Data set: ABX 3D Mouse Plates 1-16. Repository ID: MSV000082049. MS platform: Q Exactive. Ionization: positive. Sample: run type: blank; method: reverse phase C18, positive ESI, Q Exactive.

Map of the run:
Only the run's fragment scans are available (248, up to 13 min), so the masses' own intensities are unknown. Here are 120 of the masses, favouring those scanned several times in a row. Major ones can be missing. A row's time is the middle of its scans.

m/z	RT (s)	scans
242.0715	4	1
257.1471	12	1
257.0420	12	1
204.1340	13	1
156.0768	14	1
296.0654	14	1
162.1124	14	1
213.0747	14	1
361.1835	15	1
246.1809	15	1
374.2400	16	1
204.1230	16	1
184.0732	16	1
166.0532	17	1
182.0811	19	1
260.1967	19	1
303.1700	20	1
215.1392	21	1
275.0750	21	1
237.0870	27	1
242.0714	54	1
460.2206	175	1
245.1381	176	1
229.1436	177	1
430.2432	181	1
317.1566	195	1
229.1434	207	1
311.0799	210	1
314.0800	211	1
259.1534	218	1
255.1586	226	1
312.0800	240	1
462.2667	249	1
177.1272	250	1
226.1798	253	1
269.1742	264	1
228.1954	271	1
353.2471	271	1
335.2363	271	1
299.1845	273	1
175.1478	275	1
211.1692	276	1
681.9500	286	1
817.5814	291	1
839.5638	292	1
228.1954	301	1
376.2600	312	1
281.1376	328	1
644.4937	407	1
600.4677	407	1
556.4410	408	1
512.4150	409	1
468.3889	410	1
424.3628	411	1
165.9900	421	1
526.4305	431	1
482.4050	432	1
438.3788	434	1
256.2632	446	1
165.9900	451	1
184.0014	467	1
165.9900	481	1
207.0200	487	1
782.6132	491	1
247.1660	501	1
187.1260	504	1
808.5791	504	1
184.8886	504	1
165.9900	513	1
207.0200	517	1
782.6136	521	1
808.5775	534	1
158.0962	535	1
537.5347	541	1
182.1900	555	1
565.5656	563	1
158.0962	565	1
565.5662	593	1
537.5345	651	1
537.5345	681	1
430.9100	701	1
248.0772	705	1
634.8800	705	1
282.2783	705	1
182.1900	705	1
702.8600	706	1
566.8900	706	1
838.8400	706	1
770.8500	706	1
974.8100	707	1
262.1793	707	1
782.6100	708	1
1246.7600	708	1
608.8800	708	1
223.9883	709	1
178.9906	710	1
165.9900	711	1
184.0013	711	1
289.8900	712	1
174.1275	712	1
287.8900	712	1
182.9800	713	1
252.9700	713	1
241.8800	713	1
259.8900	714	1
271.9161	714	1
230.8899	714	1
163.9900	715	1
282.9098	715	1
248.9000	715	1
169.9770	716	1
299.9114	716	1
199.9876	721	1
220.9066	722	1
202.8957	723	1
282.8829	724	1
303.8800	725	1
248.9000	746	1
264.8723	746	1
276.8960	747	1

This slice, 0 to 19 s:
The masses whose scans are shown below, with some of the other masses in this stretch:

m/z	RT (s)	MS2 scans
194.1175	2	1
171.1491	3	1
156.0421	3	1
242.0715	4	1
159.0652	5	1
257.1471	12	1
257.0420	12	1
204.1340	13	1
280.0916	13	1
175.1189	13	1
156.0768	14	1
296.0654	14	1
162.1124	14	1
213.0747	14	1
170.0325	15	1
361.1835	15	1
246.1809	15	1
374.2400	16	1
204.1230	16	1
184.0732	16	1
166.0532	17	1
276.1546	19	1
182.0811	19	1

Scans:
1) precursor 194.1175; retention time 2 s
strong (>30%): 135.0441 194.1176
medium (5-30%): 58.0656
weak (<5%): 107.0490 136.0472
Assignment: Tentatively (4-carboxyphenyl)methyl-trimethylazanium, C[N+](C)(C)Cc1ccc(C(=O)O)cc1 (C11H16NO2, [M]+).
Annotated peaks: 58.0656 C3H8N+; 107.0490 C7H7O+ (loss of C4H9NO); 135.0441 C8H7O2+ (loss of C3H9N); 194.1176 C11H16NO2+ (precursor)
Structure candidates for C11H16NO2 [M]+, most likely first: 58% (4-carboxyphenyl)methyl-trimethylazanium, C[N+](C)(C)Cc1ccc(C(=O)O)cc1; 6% (3-carboxyphenyl)methyl-trimethylazanium, C[N+](C)(C)Cc1cccc(C(=O)O)c1; 36% other

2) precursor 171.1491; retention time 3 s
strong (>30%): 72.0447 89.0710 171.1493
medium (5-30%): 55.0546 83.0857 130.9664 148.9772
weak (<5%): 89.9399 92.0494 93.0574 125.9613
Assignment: Likely formula C9H18N2O ([M+H]+, ion C9H19N2O+).
Annotated peaks: 55.0546 C4H7+; 72.0447 C3H6NO+ (loss of C6H13N); 83.0857 C6H11+ (loss of C3H8N2O); 89.0710 C3H9N2O+ (loss of C6H10); 171.1493 C9H19N2O+ (precursor)
Structure candidates for C9H18N2O [M+H]+, most likely first: 28% 3-Cyclohexyl-1,1-dimethylurea, CN(C)C(=O)NC1CCCCC1; 72% other

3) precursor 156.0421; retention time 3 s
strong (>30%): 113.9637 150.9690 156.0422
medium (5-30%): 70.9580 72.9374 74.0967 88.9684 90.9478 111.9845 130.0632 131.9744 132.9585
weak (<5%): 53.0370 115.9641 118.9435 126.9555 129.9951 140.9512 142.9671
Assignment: Likely inorganic or metal-containing ion. A better scan would help confirm this.

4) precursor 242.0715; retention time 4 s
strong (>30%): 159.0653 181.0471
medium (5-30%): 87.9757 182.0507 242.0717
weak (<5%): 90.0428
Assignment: Likely triacetin, CC(=O)OCC(COC(C)=O)OC(C)=O (C9H14O6, [M+Na]+). What was isolated is the M+1 isotope of that ion.

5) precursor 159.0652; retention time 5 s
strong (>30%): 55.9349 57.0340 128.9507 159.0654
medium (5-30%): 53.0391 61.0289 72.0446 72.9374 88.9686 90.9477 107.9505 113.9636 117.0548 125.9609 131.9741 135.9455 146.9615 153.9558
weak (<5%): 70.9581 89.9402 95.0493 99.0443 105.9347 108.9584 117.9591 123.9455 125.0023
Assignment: Tentative composition C7H11O4+. Possibly formed in the source.

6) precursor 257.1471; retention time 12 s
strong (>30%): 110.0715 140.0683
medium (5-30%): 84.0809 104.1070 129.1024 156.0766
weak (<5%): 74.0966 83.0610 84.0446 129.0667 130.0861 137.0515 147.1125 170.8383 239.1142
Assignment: The ion is C10H22N2NaO4+. A better scan would help confirm this.
Annotated peaks: 84.0446 C4H6NO+; 84.0809 C5H10N+; 104.1070 C5H14NO+; 129.1024 C6H13N2O+; 130.0861 C6H12NO2+; 140.0683 C5H11NNaO2+

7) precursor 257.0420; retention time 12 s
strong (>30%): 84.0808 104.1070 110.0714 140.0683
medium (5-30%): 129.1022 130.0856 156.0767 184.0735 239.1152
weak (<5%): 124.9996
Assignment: Low-mass fragments fit 156.0767 C6H10N3O2+, 110.0714 C5H8N3+. No formula scored well. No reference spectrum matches.

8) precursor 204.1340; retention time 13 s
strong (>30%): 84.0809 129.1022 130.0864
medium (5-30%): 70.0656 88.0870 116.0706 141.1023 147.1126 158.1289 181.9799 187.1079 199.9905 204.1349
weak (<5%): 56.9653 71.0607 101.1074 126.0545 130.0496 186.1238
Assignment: [M+H]+ of C8H17N3O3; probably GK dipeptide, NCCCCC(NC(=O)CN)C(=O)O or a near isomer. Likely class: Carboxylic acids and derivatives.
Annotated peaks: 70.0656 C4H8N+; 84.0809 C5H10N+; 88.0870 C3H10N3+; 116.0706 C5H10NO2+ (loss of C3H8N2O); 129.1022 C6H13N2O+ (loss of C2H5NO2); 130.0864 C6H12NO2+ (loss of C2H6N2O); 141.1023 C7H13N2O+ (loss of CH5NO2); 147.1126 C6H15N2O2+ (loss of C2H3NO); 158.1289 C7H16N3O+ (loss of CH2O2); 187.1079 C8H15N2O3+ (loss of NH3); 204.1349 C8H18N3O3+ (precursor)

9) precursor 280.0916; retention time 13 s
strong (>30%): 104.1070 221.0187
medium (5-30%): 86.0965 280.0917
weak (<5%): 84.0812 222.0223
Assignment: Glycero-3-phosphocholine, C[N+](C)(C)CCOP(=O)([O-])OCC(O)CO; C8H20NO6P, [M+Na]+. No standard was run.
Annotated peaks: 86.0965 C5H12N+; 104.1070 C5H14NO+ choline; 221.0187 C5H11NaO6P+ from *CCOP(=O)([O-])OCC(O)CO; 280.0917 C8H20NNaO6P+ (precursor)
Structure candidates for C8H20NO6P [M+Na]+, most likely first: 98% Glycero-3-phosphocholine, C[N+](C)(C)CCOP(=O)([O-])OCC(O)CO; 2% other

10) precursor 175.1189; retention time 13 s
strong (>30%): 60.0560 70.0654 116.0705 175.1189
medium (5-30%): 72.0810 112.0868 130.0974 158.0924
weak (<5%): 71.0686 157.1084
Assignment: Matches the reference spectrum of Arginine. Formula C6H14N4O2, ion [M+H]+, structure N=C(N)NCCCC(N)C(=O)O.
Annotated peaks: 70.0654 C4H8N+; 72.0810 C4H10N+; 112.0868 C5H10N3+ (loss of CH5NO2); 116.0705 C5H10NO2+ from *CCCC(N)C(=O)O; 130.0974 C5H12N3O+ (loss of CH3NO); 157.1084 C6H13N4O+ (loss of H2O); 158.0924 C6H12N3O2+ (loss of NH3); 175.1189 C6H15N4O2+ (precursor)

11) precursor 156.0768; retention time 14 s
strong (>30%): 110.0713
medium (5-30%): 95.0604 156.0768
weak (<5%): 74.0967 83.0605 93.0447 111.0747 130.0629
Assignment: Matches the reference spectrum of histidine. Formula C6H9N3O2, ion [M+H]+, structure NC(Cc1cnc[nH]1)C(=O)O.
Annotated peaks: 83.0605 C4H7N2+ from *Cc1cnc[nH]1; 93.0447 C5H5N2+ (loss of CH5NO2); 95.0604 C5H7N2+ (loss of CH3NO2); 110.0713 C5H8N3+ histidine immonium; 156.0768 C6H10N3O2+ (precursor)

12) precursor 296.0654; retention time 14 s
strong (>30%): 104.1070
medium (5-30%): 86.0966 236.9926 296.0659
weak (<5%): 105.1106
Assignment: Comes out with scan 9, and the two masses fit one molecule, C8H20NO6P, as [M+Na]+ there and [M+K]+ here. Glycero-3-phosphocholine, C[N+](C)(C)CCOP(=O)([O-])OCC(O)CO; C8H20NO6P, [M+K]+. No standard was run.
Annotated peaks: 86.0966 C5H12N+; 104.1070 C5H14NO+ choline; 236.9926 C5H11KO6P+ from *CCOP(=O)([O-])OCC(O)CO; 296.0659 C8H20KNO6P+ (precursor)
Structure candidates for C8H20NO6P [M+K]+, most likely first: 95% Glycero-3-phosphocholine, C[N+](C)(C)CCOP(=O)([O-])OCC(O)CO; 5% other

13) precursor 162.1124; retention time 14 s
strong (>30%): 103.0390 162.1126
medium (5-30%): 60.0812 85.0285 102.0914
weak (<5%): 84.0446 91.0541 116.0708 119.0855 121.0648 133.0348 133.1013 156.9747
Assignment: The ion is C7H16NO3+.
Annotated peaks: 60.0812 C3H10N+; 84.0446 C4H6NO+; 85.0285 C4H5O2+; 91.0541 C7H7+; 102.0914 C5H12NO+ (loss of C2H4O2); 103.0390 C4H7O3+ (loss of C3H9N); 162.1126 C7H16NO3+ (precursor)

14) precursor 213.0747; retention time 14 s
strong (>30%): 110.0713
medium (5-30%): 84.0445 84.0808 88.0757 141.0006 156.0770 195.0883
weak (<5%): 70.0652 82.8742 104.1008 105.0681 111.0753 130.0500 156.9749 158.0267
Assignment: Appears at about the same time as scan 10, and together they fit one molecule, C6H14N4O2, as [M+H]+ there and [M+K]+ here. Tentatively Arginine, NC(N)=NCCCC(N)C(=O)O or a related isomer (C6H14N4O2, [M+K]+). Likely class: Carboxylic acids and derivatives.
Annotated peaks: 84.0445 C4H6NO+; 84.0808 C5H10N+; 88.0757 C4H10NO+; 110.0713 C5H8N3+; 156.0770 C6H10N3O2+
Structure candidates for C6H14N4O2 [M+K]+, most likely first: 32% Arginine, NC(N)=NCCCC(N)C(=O)O; 68% other

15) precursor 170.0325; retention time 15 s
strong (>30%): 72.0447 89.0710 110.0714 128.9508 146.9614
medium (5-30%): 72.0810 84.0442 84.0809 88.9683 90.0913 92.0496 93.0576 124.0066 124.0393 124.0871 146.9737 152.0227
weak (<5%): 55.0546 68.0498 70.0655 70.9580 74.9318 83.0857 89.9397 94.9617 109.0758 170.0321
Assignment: Likely inorganic or metal-containing ion. A better scan would help confirm this.

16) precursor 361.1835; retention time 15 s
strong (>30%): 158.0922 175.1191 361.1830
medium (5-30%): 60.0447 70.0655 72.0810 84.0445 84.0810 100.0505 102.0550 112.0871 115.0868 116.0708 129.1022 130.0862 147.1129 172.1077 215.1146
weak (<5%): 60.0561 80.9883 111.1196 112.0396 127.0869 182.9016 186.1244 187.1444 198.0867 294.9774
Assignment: Likely formula C13H24N6O6 ([M+H]+, ion C13H25N6O6+).
Annotated peaks: 60.0447 C2H6NO+; 70.0655 C4H8N+; 72.0810 C4H10N+; 84.0445 C4H6NO+; 84.0810 C5H10N+; 100.0505 C3H6N3O+; 102.0550 C4H8NO2+; 112.0396 C5H6NO2+; 112.0871 C5H10N3+; 115.0868 C5H11N2O+; 116.0708 C5H10NO2+; 127.0869 C6H11N2O+; 129.1022 C6H13N2O+; 130.0862 C6H12NO2+; 147.1129 C6H15N2O2+; 158.0922 C6H12N3O2+; 172.1077 C7H14N3O2+; 175.1191 C6H15N4O2+; 186.1244 C8H16N3O2+; 187.1444 C9H19N2O2+; 198.0867 C8H12N3O3+; 215.1146 C8H15N4O3+; 361.1830 C13H25N6O6+ (precursor)

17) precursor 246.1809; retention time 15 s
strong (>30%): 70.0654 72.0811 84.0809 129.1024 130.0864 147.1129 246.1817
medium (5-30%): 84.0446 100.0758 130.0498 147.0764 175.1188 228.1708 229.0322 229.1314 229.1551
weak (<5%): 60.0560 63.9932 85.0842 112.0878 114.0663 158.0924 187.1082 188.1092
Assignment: Tentatively Valyllysine, CC(C)C(N)C(=O)NC(CCCCN)C(=O)O or a related isomer (C11H23N3O3, [M+H]+).
Annotated peaks: 70.0654 C4H8N+; 72.0811 C4H10N+; 84.0446 C4H6NO+; 84.0809 C5H10N+; 100.0758 C5H10NO+; 112.0878 C5H10N3+; 114.0663 C4H8N3O+; 129.1024 C6H13N2O+; 130.0498 C5H8NO3+; 130.0864 C6H12NO2+; 147.0764 C5H11N2O3+ (loss of C6H13N); 147.1129 C6H15N2O2+ (loss of C5H9NO); 228.1708 C11H22N3O2+ (loss of H2O); 229.1551 C11H21N2O3+ (loss of NH3); 246.1817 C11H24N3O3+ (precursor)

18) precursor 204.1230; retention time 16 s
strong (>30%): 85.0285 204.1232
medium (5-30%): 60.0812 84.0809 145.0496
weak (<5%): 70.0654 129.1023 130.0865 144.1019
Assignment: The ion is C9H18NO4+.
Annotated peaks: 60.0812 C3H10N+; 84.0809 C5H10N+; 85.0285 C4H5O2+; 145.0496 C6H9O4+ (loss of C3H9N); 204.1232 C9H18NO4+ (precursor)

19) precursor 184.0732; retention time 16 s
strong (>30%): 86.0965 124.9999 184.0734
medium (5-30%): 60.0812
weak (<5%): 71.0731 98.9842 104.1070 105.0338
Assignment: The ion is C5H15NO4P+.
Annotated peaks: 60.0812 C3H10N+; 86.0965 C5H12N+ (loss of H3PO4); 98.9842 H4O4P+ (loss of C5H11N); 104.1070 C5H14NO+ (loss of HPO3); 124.9999 C2H6O4P+ (loss of C3H9N); 184.0734 C5H15NO4P+ (precursor)
Structure candidates for C5H14NO4P [M]+, most likely first: 48% Phosphocholine, C[N+](C)(C)CCOP(=O)([O-])O; 52% other

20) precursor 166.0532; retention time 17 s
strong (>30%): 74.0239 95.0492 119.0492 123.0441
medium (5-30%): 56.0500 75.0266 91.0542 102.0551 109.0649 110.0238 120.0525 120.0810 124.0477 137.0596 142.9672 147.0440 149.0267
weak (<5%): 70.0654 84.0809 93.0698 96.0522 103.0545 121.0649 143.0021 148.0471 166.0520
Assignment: Likely Methionine sulfoxide, C[S+]([O-])CCC(N)C(=O)O (C5H11NO3S, [M+H]+). Some main peaks are unassigned, so the spectrum may be mixed.

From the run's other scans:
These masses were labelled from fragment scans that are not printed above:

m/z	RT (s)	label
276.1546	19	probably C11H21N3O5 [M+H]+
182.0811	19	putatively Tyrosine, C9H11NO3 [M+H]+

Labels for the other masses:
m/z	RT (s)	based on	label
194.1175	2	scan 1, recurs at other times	tentatively (4-carboxyphenyl)methyl-trimethylazanium, C11H16NO2 [M]+, usually a lab contaminant (perhaps background, or a peak's tail)
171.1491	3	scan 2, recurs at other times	probably C9H18N2O [M+H]+ (perhaps background, or a peak's tail)
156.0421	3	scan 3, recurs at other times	probably an inorganic or metal-containing ion (perhaps background, or a peak's tail)
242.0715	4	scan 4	perhaps an isotope peak of C9H14NaO6+
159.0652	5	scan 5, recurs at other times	tentatively C7H11O4+ (perhaps background, or a peak's tail)
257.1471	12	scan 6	probably C10H22N2NaO4+
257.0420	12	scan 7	unknown
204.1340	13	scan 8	likely GK dipeptide or an isomer, C8H17N3O3 [M+H]+
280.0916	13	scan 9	Glycero-3-phosphocholine, C8H20NO6P [M+Na]+
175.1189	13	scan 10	putatively Arginine, C6H14N4O2 [M+H]+
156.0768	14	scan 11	putatively histidine, C6H9N3O2 [M+H]+
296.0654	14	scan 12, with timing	probably [M+K]+ of the molecule that gives 280.0916 (Glycero-3-phosphocholine)
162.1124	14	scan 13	C7H16NO3+
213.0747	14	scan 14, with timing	probably [M+K]+ of the molecule that gives 175.1189 (putatively Arginine)
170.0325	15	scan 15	probably an inorganic or metal-containing ion
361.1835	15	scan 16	probably C13H24N6O6 [M+H]+
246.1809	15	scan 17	tentatively Valyllysine or an isomer, C11H23N3O3 [M+H]+
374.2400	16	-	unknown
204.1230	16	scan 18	C9H18NO4+
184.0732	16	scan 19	C5H15NO4P+
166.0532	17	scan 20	likely Methionine sulfoxide, C5H11NO3S [M+H]+ (the spectrum may be mixed)

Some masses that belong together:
- At 13 s, 2 masses probably come from one molecule, Glycero-3-phosphocholine (C8H20NO6P): 280.0916 [M+Na]+ and 296.0654 [M+K]+.
- At 13 s, 2 masses probably come from one molecule, putatively Arginine (C6H14N4O2): 175.1189 [M+H]+ and 213.0747 [M+K]+.